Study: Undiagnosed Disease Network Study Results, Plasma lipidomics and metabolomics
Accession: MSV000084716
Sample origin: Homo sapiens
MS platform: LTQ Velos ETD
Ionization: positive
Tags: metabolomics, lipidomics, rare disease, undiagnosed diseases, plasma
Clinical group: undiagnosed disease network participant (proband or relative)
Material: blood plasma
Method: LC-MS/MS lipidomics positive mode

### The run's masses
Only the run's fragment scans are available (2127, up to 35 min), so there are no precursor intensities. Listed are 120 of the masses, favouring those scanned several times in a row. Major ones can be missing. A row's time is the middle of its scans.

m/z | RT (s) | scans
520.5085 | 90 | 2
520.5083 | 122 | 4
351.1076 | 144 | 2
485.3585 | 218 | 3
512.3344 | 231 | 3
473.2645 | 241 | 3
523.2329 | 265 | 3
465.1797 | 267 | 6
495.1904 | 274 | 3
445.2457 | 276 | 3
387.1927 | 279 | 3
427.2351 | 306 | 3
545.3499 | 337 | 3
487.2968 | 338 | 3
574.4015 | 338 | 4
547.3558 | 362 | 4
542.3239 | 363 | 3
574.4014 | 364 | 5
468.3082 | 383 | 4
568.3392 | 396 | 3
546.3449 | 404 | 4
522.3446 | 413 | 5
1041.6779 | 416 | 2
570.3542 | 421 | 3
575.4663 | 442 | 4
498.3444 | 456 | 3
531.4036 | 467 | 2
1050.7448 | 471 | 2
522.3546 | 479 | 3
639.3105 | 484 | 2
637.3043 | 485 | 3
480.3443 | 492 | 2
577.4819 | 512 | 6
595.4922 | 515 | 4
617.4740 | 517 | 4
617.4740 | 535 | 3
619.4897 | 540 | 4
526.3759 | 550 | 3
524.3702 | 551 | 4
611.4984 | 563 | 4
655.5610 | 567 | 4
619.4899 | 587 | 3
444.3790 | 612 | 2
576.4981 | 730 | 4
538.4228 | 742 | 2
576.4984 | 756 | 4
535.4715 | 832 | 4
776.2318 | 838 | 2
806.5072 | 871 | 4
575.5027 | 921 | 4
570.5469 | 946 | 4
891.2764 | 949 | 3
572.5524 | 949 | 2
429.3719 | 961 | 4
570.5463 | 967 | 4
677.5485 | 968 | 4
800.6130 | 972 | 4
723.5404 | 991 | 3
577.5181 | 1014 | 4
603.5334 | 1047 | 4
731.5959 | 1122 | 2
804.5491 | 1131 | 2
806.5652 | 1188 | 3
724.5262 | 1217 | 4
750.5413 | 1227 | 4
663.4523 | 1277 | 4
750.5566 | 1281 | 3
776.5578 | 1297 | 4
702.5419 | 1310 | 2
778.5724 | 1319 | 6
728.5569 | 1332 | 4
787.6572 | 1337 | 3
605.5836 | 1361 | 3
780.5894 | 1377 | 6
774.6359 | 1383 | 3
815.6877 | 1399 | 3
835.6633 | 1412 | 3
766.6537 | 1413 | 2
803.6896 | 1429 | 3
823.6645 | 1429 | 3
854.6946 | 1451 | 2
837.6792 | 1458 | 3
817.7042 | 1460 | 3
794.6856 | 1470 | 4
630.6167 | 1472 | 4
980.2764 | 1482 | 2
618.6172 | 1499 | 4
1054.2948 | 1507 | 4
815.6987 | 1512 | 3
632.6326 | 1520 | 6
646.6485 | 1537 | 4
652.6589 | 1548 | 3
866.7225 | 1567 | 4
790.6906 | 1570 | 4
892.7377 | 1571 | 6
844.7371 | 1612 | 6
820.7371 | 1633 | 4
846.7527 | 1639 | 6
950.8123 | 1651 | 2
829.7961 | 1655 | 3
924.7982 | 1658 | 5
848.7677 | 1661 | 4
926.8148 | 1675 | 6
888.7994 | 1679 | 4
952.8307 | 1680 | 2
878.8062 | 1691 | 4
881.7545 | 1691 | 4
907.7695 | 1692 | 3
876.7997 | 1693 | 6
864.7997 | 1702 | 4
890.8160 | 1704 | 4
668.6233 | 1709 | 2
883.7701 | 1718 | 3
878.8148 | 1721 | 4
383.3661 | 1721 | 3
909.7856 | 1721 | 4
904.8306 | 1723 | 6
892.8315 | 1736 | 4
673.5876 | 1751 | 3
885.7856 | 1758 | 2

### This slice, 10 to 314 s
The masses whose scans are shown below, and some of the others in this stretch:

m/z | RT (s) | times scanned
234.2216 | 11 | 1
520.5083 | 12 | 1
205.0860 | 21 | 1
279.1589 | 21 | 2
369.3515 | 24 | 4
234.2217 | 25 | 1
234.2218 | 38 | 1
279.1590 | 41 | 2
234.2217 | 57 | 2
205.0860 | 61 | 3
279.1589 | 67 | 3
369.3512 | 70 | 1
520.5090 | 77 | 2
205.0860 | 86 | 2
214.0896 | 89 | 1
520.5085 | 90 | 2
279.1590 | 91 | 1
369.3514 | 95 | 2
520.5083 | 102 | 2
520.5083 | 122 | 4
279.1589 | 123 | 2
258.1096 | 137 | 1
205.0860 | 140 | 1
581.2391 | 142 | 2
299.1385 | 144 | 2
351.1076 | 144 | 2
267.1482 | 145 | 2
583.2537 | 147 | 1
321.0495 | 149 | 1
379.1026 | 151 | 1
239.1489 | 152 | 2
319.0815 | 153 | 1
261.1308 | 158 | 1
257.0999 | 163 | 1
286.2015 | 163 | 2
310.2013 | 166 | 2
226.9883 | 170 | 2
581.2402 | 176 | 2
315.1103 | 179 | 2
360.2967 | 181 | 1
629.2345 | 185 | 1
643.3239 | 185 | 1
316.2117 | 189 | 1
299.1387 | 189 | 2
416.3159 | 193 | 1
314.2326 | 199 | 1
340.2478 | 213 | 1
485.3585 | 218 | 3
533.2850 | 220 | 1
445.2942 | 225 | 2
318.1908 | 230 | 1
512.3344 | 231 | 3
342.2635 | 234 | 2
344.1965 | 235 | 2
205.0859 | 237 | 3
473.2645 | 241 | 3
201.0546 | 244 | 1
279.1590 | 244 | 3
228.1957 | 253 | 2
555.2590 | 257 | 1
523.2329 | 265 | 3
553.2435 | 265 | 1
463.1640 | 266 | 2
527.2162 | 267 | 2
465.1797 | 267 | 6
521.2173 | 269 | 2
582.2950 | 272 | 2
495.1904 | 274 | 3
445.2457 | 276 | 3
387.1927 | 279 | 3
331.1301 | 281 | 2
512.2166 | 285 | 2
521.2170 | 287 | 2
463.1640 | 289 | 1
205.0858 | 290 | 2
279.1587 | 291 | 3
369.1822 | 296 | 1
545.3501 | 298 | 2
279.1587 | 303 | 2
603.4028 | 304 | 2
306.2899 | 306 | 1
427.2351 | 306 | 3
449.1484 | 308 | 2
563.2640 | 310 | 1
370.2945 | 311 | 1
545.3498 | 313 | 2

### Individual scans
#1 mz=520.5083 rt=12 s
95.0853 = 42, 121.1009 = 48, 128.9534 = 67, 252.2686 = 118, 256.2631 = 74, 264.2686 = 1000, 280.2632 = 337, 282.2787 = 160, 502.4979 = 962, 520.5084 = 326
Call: The fragments point to ceramide: Cer 18:1;O2/16:0, C34H67NO3, [M+H-H2O]+. Double-bond positions are not determined.
Peaks:
520.5084: C34H66NO2+ precursor
502.4979: C34H64NO+ (H2O lost)
282.2787: C18H36NO+
280.2632: C18H34NO+
264.2686: C18H34N+
256.2631: C16H34NO+
252.2686: C17H34N+
121.1009: C9H13+
95.0853: C7H11+

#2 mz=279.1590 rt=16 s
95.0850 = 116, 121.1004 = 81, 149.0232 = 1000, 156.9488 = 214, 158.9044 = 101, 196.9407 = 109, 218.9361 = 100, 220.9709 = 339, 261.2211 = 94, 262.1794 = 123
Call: Likely formula C16H22O4 ([M+H]+, ion C16H23O4+). (p = 0.90).
Peaks:
149.0232: C8H5O3+
121.1004: C9H13+
95.0850: C7H11+

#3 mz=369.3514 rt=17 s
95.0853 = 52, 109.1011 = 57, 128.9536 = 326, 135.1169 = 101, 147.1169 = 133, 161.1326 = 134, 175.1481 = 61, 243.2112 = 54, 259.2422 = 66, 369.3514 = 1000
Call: Tentatively Cholesterol, CC(C)CCCC(C)C1CCC2C3CC=C4CC(O)CCC4(C)C3CCC12C (C27H46O, [M+H-H2O]+). (p = 0.60).
Peaks:
369.3514: C27H45+ precursor
259.2422: C19H31+
243.2112: C18H27+
175.1481: C13H19+
161.1326: C12H17+
147.1169: C11H15+
135.1169: C10H15+
109.1011: C8H13+
95.0853: C7H11+
Possible structures for C27H46O [M+H-H2O]+ (probability):
Cholesterol, CC(C)CCCC(C)C1CCC2C3CC=C4CC(O)CCC4(C)C3CCC12C: 60%
not listed: 40%

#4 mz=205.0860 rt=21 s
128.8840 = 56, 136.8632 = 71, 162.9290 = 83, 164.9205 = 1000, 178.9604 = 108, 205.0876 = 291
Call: Reads as inorganic or metal-containing ion. This scan alone may not settle the call. (p = 0.78)

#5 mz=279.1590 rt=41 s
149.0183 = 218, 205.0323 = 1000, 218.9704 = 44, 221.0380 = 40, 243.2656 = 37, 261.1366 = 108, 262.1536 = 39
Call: Composition C16H23O4+; not identified further. This scan alone may not settle the call. Some main peaks are unassigned, so the spectrum may be mixed.

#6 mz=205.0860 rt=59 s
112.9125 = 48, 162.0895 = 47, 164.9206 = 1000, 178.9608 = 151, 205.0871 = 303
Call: Reads as inorganic or metal-containing ion. This scan alone may not settle the call. (p = 0.78)

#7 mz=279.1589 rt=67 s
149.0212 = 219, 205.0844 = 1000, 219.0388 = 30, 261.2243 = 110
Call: Composition C16H23O4+; not identified further.

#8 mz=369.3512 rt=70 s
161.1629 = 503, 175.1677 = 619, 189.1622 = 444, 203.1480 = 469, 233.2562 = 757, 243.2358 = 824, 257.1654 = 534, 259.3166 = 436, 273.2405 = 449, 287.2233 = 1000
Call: Composition C27H45+; not identified further. This scan alone may not settle the call. Some main peaks are unassigned, so the spectrum may be mixed.

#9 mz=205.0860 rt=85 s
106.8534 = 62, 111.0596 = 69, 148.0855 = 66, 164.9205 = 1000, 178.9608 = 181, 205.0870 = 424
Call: Reads as inorganic or metal-containing ion. This scan alone may not settle the call. (p = 0.78)

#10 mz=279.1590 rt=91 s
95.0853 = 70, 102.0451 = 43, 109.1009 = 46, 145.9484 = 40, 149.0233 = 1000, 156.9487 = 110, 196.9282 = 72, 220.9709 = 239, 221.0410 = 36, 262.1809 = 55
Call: Likely formula C16H22O4 ([M+H]+, ion C16H23O4+). (p = 0.95). Likely class: Benzene and substituted derivatives.
Peaks:
149.0233: C8H5O3+
109.1009: C8H13+
95.0853: C7H11+

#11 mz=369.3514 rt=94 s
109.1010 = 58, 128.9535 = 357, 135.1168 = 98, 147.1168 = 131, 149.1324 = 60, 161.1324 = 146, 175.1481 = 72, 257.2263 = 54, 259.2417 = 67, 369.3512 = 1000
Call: Tentatively Cholesterol, CC(C)CCCC(C)C1CCC2C3CC=C4CC(O)CCC4(C)C3CCC12C (C27H46O, [M+H-H2O]+). (p = 0.59).
Peaks:
369.3512: C27H45+ precursor
259.2417: C19H31+
257.2263: C19H29+
175.1481: C13H19+
161.1324: C12H17+
149.1324: C11H17+
147.1168: C11H15+
135.1168: C10H15+
109.1010: C8H13+
Possible structures for C27H46O [M+H-H2O]+ (probability):
Cholesterol, CC(C)CCCC(C)C1CCC2C3CC=C4CC(O)CCC4(C)C3CCC12C: 59%
not listed: 41%

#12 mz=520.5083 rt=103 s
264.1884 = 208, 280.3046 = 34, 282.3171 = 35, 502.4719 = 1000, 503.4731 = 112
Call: Tentative composition C34H66NO2+.

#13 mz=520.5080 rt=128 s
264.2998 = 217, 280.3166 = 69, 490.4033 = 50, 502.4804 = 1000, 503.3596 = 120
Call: Composition C34H66NO2+; not identified further. This scan alone may not settle the call. Some main peaks are unassigned, so the spectrum may be mixed.

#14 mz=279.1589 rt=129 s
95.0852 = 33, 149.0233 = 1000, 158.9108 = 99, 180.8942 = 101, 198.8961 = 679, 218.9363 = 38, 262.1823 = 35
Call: Likely formula C16H22O4 ([M+H]+, ion C16H23O4+). (p = 0.85).
Peaks:
149.0233: C8H5O3+
Possible structures for C16H22O4 [M+H]+ (probability):
Dibutyl phthalate, CCCCOC(=O)c1ccccc1C(=O)OCCCC: 17%
Diisobutyl phthalate, CC(C)COC(=O)c1ccccc1C(=O)OCC(C)C: 5%
Octyl hydrogen phthalate, CCCCCCCCOC(=O)c1ccccc1C(=O)O: 4%
not listed: 74%

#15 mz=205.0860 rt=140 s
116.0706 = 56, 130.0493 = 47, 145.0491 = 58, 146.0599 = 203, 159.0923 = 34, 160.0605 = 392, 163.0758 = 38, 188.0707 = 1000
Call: Composition C12H13O3+; not identified further. This scan alone may not settle the call.

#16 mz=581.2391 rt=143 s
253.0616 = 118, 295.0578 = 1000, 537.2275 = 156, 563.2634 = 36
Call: Tentative composition C33H33N4O6+. This scan alone may not settle the call. (p = 0.73).
Peaks:
295.0578: C15H9N3O4+•

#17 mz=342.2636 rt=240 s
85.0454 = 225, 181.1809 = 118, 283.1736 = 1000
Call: Tentative composition C19H36NO4+. This scan alone may not settle the call. Some main peaks are unassigned, so the spectrum may be mixed.

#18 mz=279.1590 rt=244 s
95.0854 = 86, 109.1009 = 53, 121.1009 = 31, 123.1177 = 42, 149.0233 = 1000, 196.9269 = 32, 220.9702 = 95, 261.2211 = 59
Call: Likely formula C16H22O4 ([M+H]+, ion C16H23O4+). (p = 0.93). Likely class: Benzene and substituted derivatives.
Peaks:
149.0233: C8H5O3+
123.1177: C9H15+
109.1009: C8H13+
95.0854: C7H11+

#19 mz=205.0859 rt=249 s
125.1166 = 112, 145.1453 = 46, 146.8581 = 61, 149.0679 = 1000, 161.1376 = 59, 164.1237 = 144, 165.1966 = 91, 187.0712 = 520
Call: Tentative composition C12H13O3+. This scan alone may not settle the call. Some main peaks are unassigned, so the spectrum may be mixed.

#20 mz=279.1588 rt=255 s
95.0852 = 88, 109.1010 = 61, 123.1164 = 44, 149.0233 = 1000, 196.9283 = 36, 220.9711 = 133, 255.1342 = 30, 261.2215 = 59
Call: Likely formula C16H22O4 ([M+H]+, ion C16H23O4+). (p = 0.93).
Peaks:
149.0233: C8H5O3+
123.1164: C9H15+
109.1010: C8H13+
95.0852: C7H11+

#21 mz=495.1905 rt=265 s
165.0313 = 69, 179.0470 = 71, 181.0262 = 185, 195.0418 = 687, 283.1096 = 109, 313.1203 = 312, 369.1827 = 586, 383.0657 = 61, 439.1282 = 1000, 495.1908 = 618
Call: Ranked ion formulas (unconfirmed): C21H37O9P2+, score 0.58. The first would be C21H36O9P2 as [M+H]+. If C21H37O9P2+: peaks explained: 439.1282 C17H29O9P2+, 383.0657 C13H21O9P2+, 369.1827 C19H30O5P+, 313.1203 C15H22O5P+, 283.1096 C14H20O4P+, 195.0418 C6H12O5P+, 181.0262 C5H10O5P+, 179.0470 C6H12O4P+, 165.0313 C5H10O4P+. Neutral losses: C4H8 to 439.1282.

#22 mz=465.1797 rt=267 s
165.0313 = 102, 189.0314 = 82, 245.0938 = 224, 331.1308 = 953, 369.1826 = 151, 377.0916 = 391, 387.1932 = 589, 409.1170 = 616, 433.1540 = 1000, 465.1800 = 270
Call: Ranked ion formulas (unconfirmed): C20H35O8P2+, score 0.71. The first would be C20H34O8P2 as [M+H]+. If C20H35O8P2+: fragments: 433.1540 C19H31O7P2+, 409.1170 C16H27O8P2+, 377.0916 C15H23O7P2+, 369.1826 C19H30O5P+, 245.0938 C11H18O4P+, 189.0314 C7H10O4P+, 165.0313 C5H10O4P+. Neutral losses: CH4O to 433.1540, C4H8 to 409.1170.

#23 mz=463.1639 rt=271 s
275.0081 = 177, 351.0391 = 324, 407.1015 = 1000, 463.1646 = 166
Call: Ranked ion formulas (unconfirmed): C20H33O8P2+, score 0.40. Neutral losses: C4H8 to 407.1015.

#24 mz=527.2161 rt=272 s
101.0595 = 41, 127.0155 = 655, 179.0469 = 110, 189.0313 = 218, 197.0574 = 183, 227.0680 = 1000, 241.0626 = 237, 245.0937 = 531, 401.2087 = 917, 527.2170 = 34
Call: Likely formula C22H40O10P2 ([M+H]+, ion C22H41O10P2+). (p = 0.81).
Peaks:
527.2170: C22H41O10P2+ precursor
401.2087: C20H34O6P+
245.0937: C11H18O4P+
241.0626: C11H14O4P+
227.0680: C7H16O6P+
197.0574: C6H14O5P+
189.0313: C7H10O4P+
179.0469: C6H12O4P+
127.0155: C2H8O4P+
101.0595: C5H9O2+
Possible structures for C22H40O10P2 [M+H]+ (probability):
COP(=O)(OC)OCC(CO)(CO)COP(=O)(OC)Oc1ccc(C(C)(C)C)cc1C(C)(C)C (in silico): 14%
not listed: 86%

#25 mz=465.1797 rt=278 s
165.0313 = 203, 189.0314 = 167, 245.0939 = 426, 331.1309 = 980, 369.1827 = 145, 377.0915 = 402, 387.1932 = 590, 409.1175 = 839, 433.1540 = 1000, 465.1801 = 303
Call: Neutral losses: CH4O to 433.1540, C4H8 to 409.1175.

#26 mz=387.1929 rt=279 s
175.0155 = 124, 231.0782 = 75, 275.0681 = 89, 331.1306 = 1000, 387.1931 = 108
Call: Tentative composition C22H23N6O+. May be an in-source fragment. (p = 0.77).
Peaks:
387.1931: C22H23N6O+ precursor
331.1306: C18H15N6O+ (C4H8 lost)

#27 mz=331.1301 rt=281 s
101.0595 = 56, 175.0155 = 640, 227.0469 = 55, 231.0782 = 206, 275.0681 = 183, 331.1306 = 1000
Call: Tentative composition C15H24O6P+. (p = 0.50).
Peaks:
331.1306: C15H24O6P+ precursor
275.0681: C11H16O6P+ (C4H8 lost)
231.0782: C10H16O4P+
227.0469: C10H12O4P+
175.0155: C6H8O4P+
101.0595: C5H9O2+
Possible structures for C15H23O6P [M+H]+ (probability):
CCCCOP(=O)(OCC1(CO)COC1)Oc1ccccc1 (in silico): 15%
not listed: 85%

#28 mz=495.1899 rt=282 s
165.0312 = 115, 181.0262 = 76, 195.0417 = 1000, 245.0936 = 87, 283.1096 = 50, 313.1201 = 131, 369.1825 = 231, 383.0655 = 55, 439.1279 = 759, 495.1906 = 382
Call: Ranked ion formulas (unconfirmed): C21H37O9P2+, score 0.87. The first would be C21H36O9P2 as [M+H]+. If C21H37O9P2+: assigned product ions: 439.1279 C17H29O9P2+, 383.0655 C13H21O9P2+, 369.1825 C19H30O5P+, 313.1201 C15H22O5P+, 283.1096 C14H20O4P+, 245.0936 C11H18O4P+, 195.0417 C6H12O5P+, 181.0262 C5H10O5P+, 165.0312 C5H10O4P+. Neutral losses: C4H8 to 439.1279.

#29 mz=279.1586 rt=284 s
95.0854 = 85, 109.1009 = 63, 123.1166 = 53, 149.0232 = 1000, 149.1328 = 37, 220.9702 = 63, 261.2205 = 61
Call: Tentatively Dibutyl phthalate, CCCCOC(=O)c1ccccc1C(=O)OCCCC or a related isomer (C16H22O4, [M+H]+). (p = 0.50).
Peaks:
149.0232: C8H5O3+
123.1166: C9H15+
109.1009: C8H13+
95.0854: C7H11+

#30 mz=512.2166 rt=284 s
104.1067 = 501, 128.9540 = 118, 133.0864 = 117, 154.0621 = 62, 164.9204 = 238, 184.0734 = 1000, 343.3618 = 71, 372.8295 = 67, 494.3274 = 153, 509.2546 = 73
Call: Ranked ion formulas (unconfirmed): C21H40NO9P2+, score 0.18. By mass alone: 104.1067 C5H14NO+. Often a marker: 104.1067 (choline); isomers are possible.

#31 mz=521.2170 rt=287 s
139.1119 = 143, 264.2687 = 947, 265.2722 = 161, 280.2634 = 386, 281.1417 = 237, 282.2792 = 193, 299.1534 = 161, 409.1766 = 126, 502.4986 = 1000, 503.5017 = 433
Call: By mass alone: 139.1119 C9H15O+.

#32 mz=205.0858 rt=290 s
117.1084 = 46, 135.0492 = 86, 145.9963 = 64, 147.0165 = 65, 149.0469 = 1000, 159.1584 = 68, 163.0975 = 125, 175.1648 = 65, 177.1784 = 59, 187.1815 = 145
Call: Reads as siloxane background ion. This scan alone may not settle the call. (p = 0.93)

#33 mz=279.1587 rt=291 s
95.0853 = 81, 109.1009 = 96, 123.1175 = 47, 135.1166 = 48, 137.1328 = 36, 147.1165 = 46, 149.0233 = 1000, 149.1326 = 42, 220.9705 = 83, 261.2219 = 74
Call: Likely formula C16H22O4 ([M+H]+, ion C16H23O4+). (p = 0.91).
Peaks:
149.1326: C11H17+
149.0233: C8H5O3+
147.1165: C11H15+
135.1166: C10H15+
123.1175: C9H15+
109.1009: C8H13+
95.0853: C7H11+

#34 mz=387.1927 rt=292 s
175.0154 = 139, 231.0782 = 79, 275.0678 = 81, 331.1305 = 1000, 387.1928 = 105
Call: Ranked ion formulas (unconfirmed): C19H32O6P+, score 0.52. The first would be C19H31O6P as [M+H]+. If C19H32O6P+: peaks explained: 331.1305 C15H24O6P+, 275.0678 C11H16O6P+, 231.0782 C10H16O4P+, 175.0154 C6H8O4P+. Neutral losses: C4H8 to 331.1305.

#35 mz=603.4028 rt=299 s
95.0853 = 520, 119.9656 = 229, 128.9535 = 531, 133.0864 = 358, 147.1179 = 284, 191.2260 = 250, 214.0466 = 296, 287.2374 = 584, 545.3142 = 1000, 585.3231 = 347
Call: By mass alone: 133.0864 C6H13O3+, 95.0853 C7H11+. Often a marker: 133.0864 (polyethylene glycol unit); isomers are possible.

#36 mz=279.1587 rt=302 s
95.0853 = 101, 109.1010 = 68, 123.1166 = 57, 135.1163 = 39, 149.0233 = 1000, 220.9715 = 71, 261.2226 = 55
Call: Tentatively Dibutyl phthalate, CCCCOC(=O)c1ccccc1C(=O)OCCCC or a related isomer (C16H22O4, [M+H]+). (p = 0.50). Likely class: Benzene and substituted derivatives.
Peaks:
149.0233: C8H5O3+
123.1166: C9H15+
109.1010: C8H13+
95.0853: C7H11+

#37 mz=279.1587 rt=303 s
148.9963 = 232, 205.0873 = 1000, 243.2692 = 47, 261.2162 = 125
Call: Tentative composition C16H23O4+. This scan alone may not settle the call.

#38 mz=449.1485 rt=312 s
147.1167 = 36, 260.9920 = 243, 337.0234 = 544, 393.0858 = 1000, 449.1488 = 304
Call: Ranked ion formulas (unconfirmed): C19H31O8P2+, score 0.31. Neutral losses: C4H8 to 393.0858.

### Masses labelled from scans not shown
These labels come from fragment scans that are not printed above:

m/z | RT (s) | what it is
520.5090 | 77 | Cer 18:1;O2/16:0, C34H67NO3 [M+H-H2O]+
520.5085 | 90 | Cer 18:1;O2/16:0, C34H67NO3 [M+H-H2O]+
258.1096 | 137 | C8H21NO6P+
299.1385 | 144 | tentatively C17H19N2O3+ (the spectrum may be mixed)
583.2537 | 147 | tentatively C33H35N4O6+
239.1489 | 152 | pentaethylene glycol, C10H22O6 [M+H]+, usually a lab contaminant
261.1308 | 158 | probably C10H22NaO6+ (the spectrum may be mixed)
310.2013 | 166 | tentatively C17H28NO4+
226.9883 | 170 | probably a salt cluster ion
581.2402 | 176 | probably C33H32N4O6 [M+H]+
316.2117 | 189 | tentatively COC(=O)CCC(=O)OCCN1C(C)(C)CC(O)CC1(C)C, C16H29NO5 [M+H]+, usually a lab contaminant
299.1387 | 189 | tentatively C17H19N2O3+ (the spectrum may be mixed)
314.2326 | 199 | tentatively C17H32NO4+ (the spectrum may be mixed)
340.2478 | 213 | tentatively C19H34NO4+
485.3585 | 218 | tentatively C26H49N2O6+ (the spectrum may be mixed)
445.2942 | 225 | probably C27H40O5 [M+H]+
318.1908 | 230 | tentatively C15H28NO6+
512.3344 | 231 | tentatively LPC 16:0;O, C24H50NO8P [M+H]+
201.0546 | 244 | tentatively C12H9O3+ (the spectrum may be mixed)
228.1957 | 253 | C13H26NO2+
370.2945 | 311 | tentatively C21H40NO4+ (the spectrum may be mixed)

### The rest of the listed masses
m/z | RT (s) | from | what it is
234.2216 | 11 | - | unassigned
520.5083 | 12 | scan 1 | Cer 18:1;O2/16:0, C34H67NO3 [M+H-H2O]+
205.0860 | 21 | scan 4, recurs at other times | probably an inorganic or metal-containing ion (perhaps background, or a peak's tail)
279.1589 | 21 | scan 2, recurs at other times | probably C16H22O4 [M+H]+ (perhaps background, or a peak's tail)
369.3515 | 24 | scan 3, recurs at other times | tentatively Cholesterol, C27H46O [M+H-H2O]+ (perhaps background, or a peak's tail)
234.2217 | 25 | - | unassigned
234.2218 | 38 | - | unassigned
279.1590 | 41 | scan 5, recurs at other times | probably C16H23O4+ (the spectrum may be mixed) (perhaps background, or a peak's tail)
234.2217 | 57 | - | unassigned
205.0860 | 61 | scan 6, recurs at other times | probably an inorganic or metal-containing ion (perhaps background, or a peak's tail)
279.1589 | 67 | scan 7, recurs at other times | probably C16H23O4+ (perhaps background, or a peak's tail)
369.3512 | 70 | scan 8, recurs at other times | probably C27H45+ (the spectrum may be mixed) (perhaps background, or a peak's tail)
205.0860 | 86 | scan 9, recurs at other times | probably an inorganic or metal-containing ion (perhaps background, or a peak's tail)
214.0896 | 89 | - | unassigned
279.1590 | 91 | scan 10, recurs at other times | probably C16H22O4 [M+H]+ (perhaps background, or a peak's tail)
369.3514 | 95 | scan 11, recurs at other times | tentatively Cholesterol, C27H46O [M+H-H2O]+ (perhaps background, or a peak's tail)
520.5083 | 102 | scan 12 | tentatively C34H66NO2+
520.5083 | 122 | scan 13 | probably C34H66NO2+ (the spectrum may be mixed)
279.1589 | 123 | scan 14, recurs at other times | probably C16H22O4 [M+H]+ (perhaps background, or a peak's tail)
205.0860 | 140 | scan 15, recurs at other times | probably C12H13O3+ (perhaps background, or a peak's tail)
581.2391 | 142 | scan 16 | tentatively C33H33N4O6+
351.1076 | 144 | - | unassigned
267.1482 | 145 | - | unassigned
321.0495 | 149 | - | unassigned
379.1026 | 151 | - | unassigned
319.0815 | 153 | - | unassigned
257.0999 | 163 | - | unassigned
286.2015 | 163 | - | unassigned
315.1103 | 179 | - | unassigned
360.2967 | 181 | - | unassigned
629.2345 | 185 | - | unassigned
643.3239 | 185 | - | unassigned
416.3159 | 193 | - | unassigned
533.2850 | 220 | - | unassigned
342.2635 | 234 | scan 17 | tentatively C19H36NO4+ (the spectrum may be mixed)
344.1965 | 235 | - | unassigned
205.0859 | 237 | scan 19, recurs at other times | tentatively C12H13O3+ (the spectrum may be mixed) (perhaps background, or a peak's tail)
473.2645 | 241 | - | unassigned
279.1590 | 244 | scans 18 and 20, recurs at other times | probably C16H22O4 [M+H]+ (perhaps background, or a peak's tail)
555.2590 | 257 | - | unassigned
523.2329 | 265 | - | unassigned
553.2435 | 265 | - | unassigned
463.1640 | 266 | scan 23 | unassigned
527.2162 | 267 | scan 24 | probably C22H40O10P2 [M+H]+
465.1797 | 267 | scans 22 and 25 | unassigned
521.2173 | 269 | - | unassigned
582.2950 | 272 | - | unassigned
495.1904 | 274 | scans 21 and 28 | unassigned
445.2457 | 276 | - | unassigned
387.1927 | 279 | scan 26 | tentatively C22H23N6O+
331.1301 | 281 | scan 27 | tentatively C15H24O6P+
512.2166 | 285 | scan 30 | unassigned
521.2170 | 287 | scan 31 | unassigned
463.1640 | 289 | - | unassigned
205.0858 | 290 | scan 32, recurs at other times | probably a siloxane background ion (perhaps background, or a peak's tail)
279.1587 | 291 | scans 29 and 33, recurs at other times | tentatively Dibutyl phthalate or an isomer, C16H22O4 [M+H]+, usually a lab contaminant (perhaps background, or a peak's tail)
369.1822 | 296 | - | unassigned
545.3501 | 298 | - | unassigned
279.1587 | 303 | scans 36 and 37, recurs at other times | tentatively Dibutyl phthalate or an isomer, C16H22O4 [M+H]+, usually a lab contaminant (perhaps background, or a peak's tail)
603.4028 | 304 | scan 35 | unassigned
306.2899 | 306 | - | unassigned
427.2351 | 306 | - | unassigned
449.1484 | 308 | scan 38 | unassigned
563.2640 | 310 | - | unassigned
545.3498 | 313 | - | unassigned